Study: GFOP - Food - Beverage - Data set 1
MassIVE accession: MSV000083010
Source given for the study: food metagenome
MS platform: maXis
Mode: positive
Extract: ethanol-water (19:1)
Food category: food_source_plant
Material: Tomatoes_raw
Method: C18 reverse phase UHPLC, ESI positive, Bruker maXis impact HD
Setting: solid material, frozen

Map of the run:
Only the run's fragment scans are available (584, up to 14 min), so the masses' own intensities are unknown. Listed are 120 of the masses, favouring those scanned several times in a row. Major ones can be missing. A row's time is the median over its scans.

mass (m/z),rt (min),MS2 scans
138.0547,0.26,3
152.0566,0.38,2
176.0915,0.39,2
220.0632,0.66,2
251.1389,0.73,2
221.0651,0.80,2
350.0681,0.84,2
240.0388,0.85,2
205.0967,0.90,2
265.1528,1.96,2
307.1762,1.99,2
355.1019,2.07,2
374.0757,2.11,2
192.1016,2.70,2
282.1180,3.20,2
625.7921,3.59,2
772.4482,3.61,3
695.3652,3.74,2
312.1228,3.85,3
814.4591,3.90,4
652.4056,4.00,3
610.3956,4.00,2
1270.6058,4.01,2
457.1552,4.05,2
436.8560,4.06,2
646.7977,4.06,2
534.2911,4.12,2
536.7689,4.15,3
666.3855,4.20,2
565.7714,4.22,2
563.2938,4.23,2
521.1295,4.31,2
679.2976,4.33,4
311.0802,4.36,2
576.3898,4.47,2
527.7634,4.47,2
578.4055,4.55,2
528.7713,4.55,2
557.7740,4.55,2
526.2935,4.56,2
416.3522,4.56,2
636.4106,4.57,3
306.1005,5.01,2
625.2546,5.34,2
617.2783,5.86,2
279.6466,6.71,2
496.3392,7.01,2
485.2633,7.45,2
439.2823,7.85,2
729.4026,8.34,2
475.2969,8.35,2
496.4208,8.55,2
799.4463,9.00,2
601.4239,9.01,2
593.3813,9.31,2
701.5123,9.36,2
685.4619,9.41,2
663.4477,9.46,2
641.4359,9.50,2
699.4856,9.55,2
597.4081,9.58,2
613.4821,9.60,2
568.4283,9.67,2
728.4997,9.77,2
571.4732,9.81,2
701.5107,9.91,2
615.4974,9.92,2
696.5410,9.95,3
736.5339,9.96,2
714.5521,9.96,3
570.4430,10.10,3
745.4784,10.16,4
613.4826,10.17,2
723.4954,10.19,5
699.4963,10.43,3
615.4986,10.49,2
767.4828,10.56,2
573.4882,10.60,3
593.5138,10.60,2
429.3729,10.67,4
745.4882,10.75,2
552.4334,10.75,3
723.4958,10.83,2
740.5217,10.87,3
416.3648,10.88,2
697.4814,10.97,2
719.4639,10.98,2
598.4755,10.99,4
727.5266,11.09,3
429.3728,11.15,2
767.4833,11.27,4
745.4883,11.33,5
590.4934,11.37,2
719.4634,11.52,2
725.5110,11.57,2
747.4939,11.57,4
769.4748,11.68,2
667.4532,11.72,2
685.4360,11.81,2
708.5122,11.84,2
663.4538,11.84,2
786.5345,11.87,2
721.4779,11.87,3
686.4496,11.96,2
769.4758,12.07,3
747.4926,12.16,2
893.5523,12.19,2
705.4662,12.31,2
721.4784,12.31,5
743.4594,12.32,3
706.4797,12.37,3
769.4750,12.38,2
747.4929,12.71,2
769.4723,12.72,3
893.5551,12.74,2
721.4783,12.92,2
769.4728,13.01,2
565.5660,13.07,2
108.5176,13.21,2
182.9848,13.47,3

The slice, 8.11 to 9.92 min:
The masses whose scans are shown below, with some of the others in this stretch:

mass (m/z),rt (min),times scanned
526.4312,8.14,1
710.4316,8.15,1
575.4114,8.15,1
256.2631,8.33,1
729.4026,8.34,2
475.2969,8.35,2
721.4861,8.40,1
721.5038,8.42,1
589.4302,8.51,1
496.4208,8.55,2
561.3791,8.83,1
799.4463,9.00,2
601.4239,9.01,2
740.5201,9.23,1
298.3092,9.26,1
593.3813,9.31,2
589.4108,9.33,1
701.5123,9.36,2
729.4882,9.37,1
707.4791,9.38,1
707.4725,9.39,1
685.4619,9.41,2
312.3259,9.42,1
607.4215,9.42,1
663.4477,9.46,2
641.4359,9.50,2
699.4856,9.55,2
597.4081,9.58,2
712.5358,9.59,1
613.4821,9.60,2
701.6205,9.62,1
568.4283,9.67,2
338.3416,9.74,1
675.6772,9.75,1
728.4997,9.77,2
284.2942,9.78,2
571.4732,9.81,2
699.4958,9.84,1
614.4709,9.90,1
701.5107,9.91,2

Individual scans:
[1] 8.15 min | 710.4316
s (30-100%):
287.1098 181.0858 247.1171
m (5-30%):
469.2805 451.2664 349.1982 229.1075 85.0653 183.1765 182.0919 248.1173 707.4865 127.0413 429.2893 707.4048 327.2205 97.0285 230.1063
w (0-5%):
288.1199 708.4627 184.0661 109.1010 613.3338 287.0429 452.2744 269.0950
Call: Fragments with one fitting formula: 97.0285 C5H5O2+, 85.0653 C5H9O+.

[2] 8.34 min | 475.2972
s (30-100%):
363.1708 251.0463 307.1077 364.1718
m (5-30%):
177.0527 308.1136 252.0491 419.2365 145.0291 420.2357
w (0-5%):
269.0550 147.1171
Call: C28H44O4P+; most likely C28H43O4P as [M+H]+. No structure assigned. (p = 0.90). Likely class: Organic phosphoric acids and derivatives.
Assigned peaks:
  251.0463 C12H12O4P+
  307.1077 C16H20O4P+
  363.1708 C20H28O4P+

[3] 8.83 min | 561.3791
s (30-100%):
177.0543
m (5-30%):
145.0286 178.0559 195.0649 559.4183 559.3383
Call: Likely COc1cc(C=CC(=O)OCC2COC(=O)CCCCCCCCCCCCCCCCCCCO2)ccc1O (C33H52O7, [M+H]+). (p = 0.71).
Chance of each structure for C33H52O7 [M+H]+:
  COc1cc(C=CC(=O)OCC2COC(=O)CCCCCCCCCCCCCCCCCCCO2)ccc1O: 0.71
  not listed: 0.29
Assigned peaks:
  145.0286 C9H5O2+
  177.0543 C10H9O3+ feruloyl acylium
  195.0649 C10H11O4+ (*OC(=O)C=Cc1ccc(O)c(OC)c1)

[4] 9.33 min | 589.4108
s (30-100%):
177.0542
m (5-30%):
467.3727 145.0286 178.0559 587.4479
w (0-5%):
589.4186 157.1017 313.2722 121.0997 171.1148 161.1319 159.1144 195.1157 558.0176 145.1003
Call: Ion formula probably C35H57O7+. (p = 0.80).
Chance of each structure for C35H56O7 [M+H]+:
  COc1cc(C=CC(=O)OCC2COC(=O)CCCCCCCCCCCCCCCCCCCCCO2)ccc1O: 0.40
  not listed: 0.60
Assigned peaks:
  145.0286 C9H5O2+
  157.1017 C12H13+
  177.0542 C10H9O3+
  313.2722 C19H37O3+
  467.3727 C28H51O5+

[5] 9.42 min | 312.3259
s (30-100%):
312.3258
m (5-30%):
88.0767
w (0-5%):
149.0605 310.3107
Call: Ion formula C20H42NO+; adduct and structure open. A better scan would help confirm this.

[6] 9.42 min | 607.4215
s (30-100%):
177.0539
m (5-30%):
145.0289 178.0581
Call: Ion formula C35H59O8+; adduct and structure open. (p = 0.99).
Assigned peaks:
  145.0289 C9H5O2+
  177.0539 C10H9O3+

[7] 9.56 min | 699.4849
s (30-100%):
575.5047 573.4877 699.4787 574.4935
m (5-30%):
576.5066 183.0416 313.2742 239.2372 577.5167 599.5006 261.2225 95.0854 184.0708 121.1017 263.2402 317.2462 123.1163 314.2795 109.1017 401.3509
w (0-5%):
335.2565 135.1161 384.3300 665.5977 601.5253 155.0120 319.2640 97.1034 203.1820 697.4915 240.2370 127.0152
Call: Fragments with one fitting formula: 123.1163 C9H15+, 121.1017 C9H13+, 109.1017 C8H13+, 95.0854 C7H11+.

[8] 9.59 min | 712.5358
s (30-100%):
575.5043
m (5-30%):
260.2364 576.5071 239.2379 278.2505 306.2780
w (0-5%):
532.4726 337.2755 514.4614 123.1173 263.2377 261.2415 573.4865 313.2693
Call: Tentatively the lipid HexCer 34:3;O3 (C40H73NO9, [M+H]+). (p = 0.69).
Assigned peaks:
  123.1173 C9H15+
  260.2364 C18H30N+
  306.2780 C20H36NO+
  514.4614 C34H60NO2+
  532.4726 C34H62NO3+
  575.5043 C37H67O4+

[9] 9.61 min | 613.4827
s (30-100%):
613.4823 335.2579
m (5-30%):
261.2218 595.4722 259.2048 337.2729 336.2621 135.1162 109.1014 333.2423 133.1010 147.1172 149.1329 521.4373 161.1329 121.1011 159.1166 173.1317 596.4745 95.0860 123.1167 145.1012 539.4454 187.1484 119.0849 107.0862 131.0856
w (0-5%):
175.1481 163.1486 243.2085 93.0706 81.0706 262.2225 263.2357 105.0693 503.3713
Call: Ion formula C39H65O5+; adduct and structure open. (p = 1.00). Likely class: Glycerolipids.
Assigned peaks:
  81.0706 C6H9+
  93.0706 C7H9+
  95.0860 C7H11+
  105.0693 C8H9+
  107.0862 C8H11+
  109.1014 C8H13+
  119.0849 C9H11+
  121.1011 C9H13+
  123.1167 C9H15+
  131.0856 C10H11+
  133.1010 C10H13+
  135.1162 C10H15+
  145.1012 C11H13+
  147.1172 C11H15+
  149.1329 C11H17+
  159.1166 C12H15+
  161.1329 C12H17+
  163.1486 C12H19+
  173.1317 C13H17+
  175.1481 C13H19+
  187.1484 C14H19+
  259.2048 C18H27O+
  261.2218 C18H29O+
  263.2357 C18H31O+
  333.2423 C21H33O3+
  335.2579 C21H35O3+
  337.2729 C21H37O3+
  503.3713 C31H51O5+
  521.4373 C36H57O2+ loss of C3H8O3
  539.4454 C36H59O3+ loss of C3H6O2
  595.4722 C39H63O4+ loss of H2O
  613.4823 C39H65O5+ (precursor)

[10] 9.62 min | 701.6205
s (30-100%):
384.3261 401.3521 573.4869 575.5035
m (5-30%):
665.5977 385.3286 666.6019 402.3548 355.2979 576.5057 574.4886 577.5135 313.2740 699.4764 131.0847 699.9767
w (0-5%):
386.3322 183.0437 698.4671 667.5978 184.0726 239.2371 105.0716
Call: Ion formula probably C44H81N2O4+. (p = 0.52).
Chance of each structure for C44H80N2O4 [M+H]+:
  CCCCCCC(O)CCCCCCCCCCC(=O)NCc1cccc(CNC(=O)CCCCCCCCCCC(O)CCCCCC)c1: 0.14
  CCCCCCC(O)CCCCCCCCCCC(=O)NCc1ccc(CNC(=O)CCCCCCCCCCC(O)CCCCCC)cc1: 0.08
  not listed: 0.78
Assigned peaks:
  131.0847 C10H11+
  313.2740 C19H37O3+
  355.2979 C25H39O+
  384.3261 C26H42NO+
  401.3521 C26H45N2O+
  573.4869 C37H65O4+
  575.5035 C37H67O4+
  665.5977 C44H77N2O2+ loss of 2 H2O
  666.6019 C44H78N2O2+•

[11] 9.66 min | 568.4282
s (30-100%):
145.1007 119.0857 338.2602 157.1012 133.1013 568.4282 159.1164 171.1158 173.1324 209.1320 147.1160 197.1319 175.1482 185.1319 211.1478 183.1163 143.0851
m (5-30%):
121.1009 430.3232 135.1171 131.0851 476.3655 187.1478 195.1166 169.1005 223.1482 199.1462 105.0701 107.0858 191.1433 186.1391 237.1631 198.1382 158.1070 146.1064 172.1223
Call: Tentative formulas, best first: C36H59NO2P+ 0.09. Fragments with one fitting formula: 173.1324 C13H17+, 171.1158 C13H15+, 169.1005 C13H13+, 159.1164 C12H15+, 157.1012 C12H13+, 147.1160 C11H15+, 145.1007 C11H13+, 143.0851 C11H11+, 135.1171 C10H15+, 133.1013 C10H13+, 131.0851 C10H11+, 121.1009 C9H13+, 119.0857 C9H11+, 107.0858 C8H11+, 105.0701 C8H9+.

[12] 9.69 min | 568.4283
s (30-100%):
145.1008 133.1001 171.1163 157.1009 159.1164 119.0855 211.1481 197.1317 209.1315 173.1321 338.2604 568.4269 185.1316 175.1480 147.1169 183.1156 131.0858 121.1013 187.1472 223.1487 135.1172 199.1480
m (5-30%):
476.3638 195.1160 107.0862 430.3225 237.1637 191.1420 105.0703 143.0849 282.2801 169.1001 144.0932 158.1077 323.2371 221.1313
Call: Fragments with one fitting formula: 173.1321 C13H17+, 171.1163 C13H15+, 169.1001 C13H13+, 159.1164 C12H15+, 157.1009 C12H13+, 147.1169 C11H15+, 145.1008 C11H13+, 143.0849 C11H11+, 135.1172 C10H15+, 131.0858 C10H11+, 121.1013 C9H13+, 119.0855 C9H11+, 107.0862 C8H11+, 105.0703 C8H9+.

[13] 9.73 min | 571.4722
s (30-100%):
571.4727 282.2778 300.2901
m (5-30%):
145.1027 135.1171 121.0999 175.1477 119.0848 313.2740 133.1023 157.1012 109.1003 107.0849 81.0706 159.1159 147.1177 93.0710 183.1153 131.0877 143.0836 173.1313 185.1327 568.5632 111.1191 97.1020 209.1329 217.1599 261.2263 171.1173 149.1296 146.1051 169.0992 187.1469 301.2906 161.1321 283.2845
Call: Ion formula probably C37H63O4+. Another ion of the same compound would help confirm this.

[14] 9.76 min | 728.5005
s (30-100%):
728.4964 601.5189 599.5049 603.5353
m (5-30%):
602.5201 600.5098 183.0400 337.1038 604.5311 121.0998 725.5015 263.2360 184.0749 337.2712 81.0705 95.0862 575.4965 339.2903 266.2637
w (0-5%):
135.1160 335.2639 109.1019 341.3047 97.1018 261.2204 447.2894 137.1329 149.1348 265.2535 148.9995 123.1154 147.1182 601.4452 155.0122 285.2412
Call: Fragments with one fitting formula: 137.1329 C10H17+, 135.1160 C10H15+, 97.1018 C7H13+, 95.0862 C7H11+, 81.0705 C6H9+.

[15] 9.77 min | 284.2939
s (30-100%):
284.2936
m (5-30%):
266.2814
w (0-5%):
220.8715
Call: Ion formula C18H38NO+; adduct and structure open. A better scan would help confirm this.

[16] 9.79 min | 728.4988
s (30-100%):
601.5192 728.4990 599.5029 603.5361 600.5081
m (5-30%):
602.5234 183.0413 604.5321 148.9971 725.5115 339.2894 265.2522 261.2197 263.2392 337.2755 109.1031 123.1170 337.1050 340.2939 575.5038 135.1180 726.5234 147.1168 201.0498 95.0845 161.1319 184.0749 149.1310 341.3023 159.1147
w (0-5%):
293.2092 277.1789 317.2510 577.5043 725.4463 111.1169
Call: Fragments with one fitting formula: 161.1319 C12H17+, 147.1168 C11H15+, 123.1170 C9H15+, 95.0845 C7H11+.

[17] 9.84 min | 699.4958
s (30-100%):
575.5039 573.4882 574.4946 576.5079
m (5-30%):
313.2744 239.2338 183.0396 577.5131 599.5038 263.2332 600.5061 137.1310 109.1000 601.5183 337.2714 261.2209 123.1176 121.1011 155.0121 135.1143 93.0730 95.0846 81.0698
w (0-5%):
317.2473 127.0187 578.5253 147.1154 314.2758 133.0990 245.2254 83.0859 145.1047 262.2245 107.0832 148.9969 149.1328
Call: [M+H]+ of C39H71O8P: CCC=CCC=CCC=CCCCCCCCC(=O)OC(COC(=O)CCCCCCCCCCCCCCC)COP(=O)(O)OCC, or an isomer much like it. (p = 0.91). Likely class: Glycerophospholipids.
Chance of each structure for C39H71O8P [M+H]+:
  CCC=CCC=CCC=CCCCCCCCC(=O)OC(COC(=O)CCCCCCCCCCCCCCC)COP(=O)(O)OCC: 0.40
  not listed: 0.60
Assigned peaks:
  81.0698 C6H9+
  95.0846 C7H11+
  121.1011 C9H13+
  123.1176 C9H15+
  261.2209 C18H29O+
  313.2744 C19H37O3+
  317.2473 C21H33O2+
  573.4882 C37H65O4+
  574.4946 C37H66O4+•
  575.5039 C37H67O4+
  599.5038 C39H67O4+
  601.5183 C39H69O4+ loss of H3PO4

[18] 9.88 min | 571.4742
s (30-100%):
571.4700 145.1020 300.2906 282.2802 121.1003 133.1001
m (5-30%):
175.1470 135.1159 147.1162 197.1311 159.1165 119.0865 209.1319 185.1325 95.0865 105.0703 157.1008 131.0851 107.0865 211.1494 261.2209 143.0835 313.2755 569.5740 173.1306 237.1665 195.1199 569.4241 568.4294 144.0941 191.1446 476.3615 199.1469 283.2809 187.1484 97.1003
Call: Fragments with one fitting formula: 159.1165 C12H15+, 157.1008 C12H13+, 147.1162 C11H15+, 135.1159 C10H15+, 131.0851 C10H11+, 121.1003 C9H13+, 105.0703 C8H9+, 97.1003 C7H13+.

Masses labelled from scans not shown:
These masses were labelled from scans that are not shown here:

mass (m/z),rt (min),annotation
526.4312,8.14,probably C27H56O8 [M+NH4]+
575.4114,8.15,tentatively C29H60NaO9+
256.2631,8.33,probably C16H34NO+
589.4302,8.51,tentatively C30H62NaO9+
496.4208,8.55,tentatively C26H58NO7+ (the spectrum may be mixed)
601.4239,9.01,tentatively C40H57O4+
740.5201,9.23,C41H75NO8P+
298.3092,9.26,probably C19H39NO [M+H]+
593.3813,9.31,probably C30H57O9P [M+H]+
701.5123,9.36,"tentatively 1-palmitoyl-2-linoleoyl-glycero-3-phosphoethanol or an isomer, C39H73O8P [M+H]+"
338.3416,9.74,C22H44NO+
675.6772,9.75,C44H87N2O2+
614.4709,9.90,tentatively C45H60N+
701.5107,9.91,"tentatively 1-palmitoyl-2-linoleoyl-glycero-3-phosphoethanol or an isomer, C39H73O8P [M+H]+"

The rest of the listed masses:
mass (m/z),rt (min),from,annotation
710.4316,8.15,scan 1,not assigned
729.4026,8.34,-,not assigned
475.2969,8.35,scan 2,probably C28H43O4P [M+H]+
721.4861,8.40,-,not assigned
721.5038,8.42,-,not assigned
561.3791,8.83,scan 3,"likely COc1cc(C=CC(=O)OCC2COC(=O)CCCCCCCCCCCCCCCCCCCO2)ccc1O, C33H52O7 [M+H]+"
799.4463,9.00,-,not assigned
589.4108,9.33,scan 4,tentatively C35H57O7+
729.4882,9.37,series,"likely an ethoxylated polymer, one of a series with steps of C2H4O"
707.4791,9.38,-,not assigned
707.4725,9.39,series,"likely an ethoxylated polymer, one of a series with steps of C2H4O"
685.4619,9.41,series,"likely an ethoxylated polymer, one of a series with steps of C2H4O"
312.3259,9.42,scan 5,probably C20H42NO+
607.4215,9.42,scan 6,C35H59O8+
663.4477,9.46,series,"likely an ethoxylated polymer, one of a series with steps of C2H4O"
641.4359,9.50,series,"likely an ethoxylated polymer, one of a series with steps of C2H4O"
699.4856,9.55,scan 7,not assigned
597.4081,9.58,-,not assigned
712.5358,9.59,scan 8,"tentatively HexCer 34:3;O3, C40H73NO9 [M+H]+"
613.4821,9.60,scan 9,C39H65O5+
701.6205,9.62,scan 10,tentatively C44H81N2O4+
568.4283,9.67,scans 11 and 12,not assigned
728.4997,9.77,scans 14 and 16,not assigned
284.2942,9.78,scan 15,probably C18H38NO+
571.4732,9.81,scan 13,tentatively C37H63O4+
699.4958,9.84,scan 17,"CCC=CCC=CCC=CCCCCCCCC(=O)OC(COC(=O)CCCCCCCCCCCCCCC)COP(=O)(O)OCC or an isomer, C39H71O8P [M+H]+"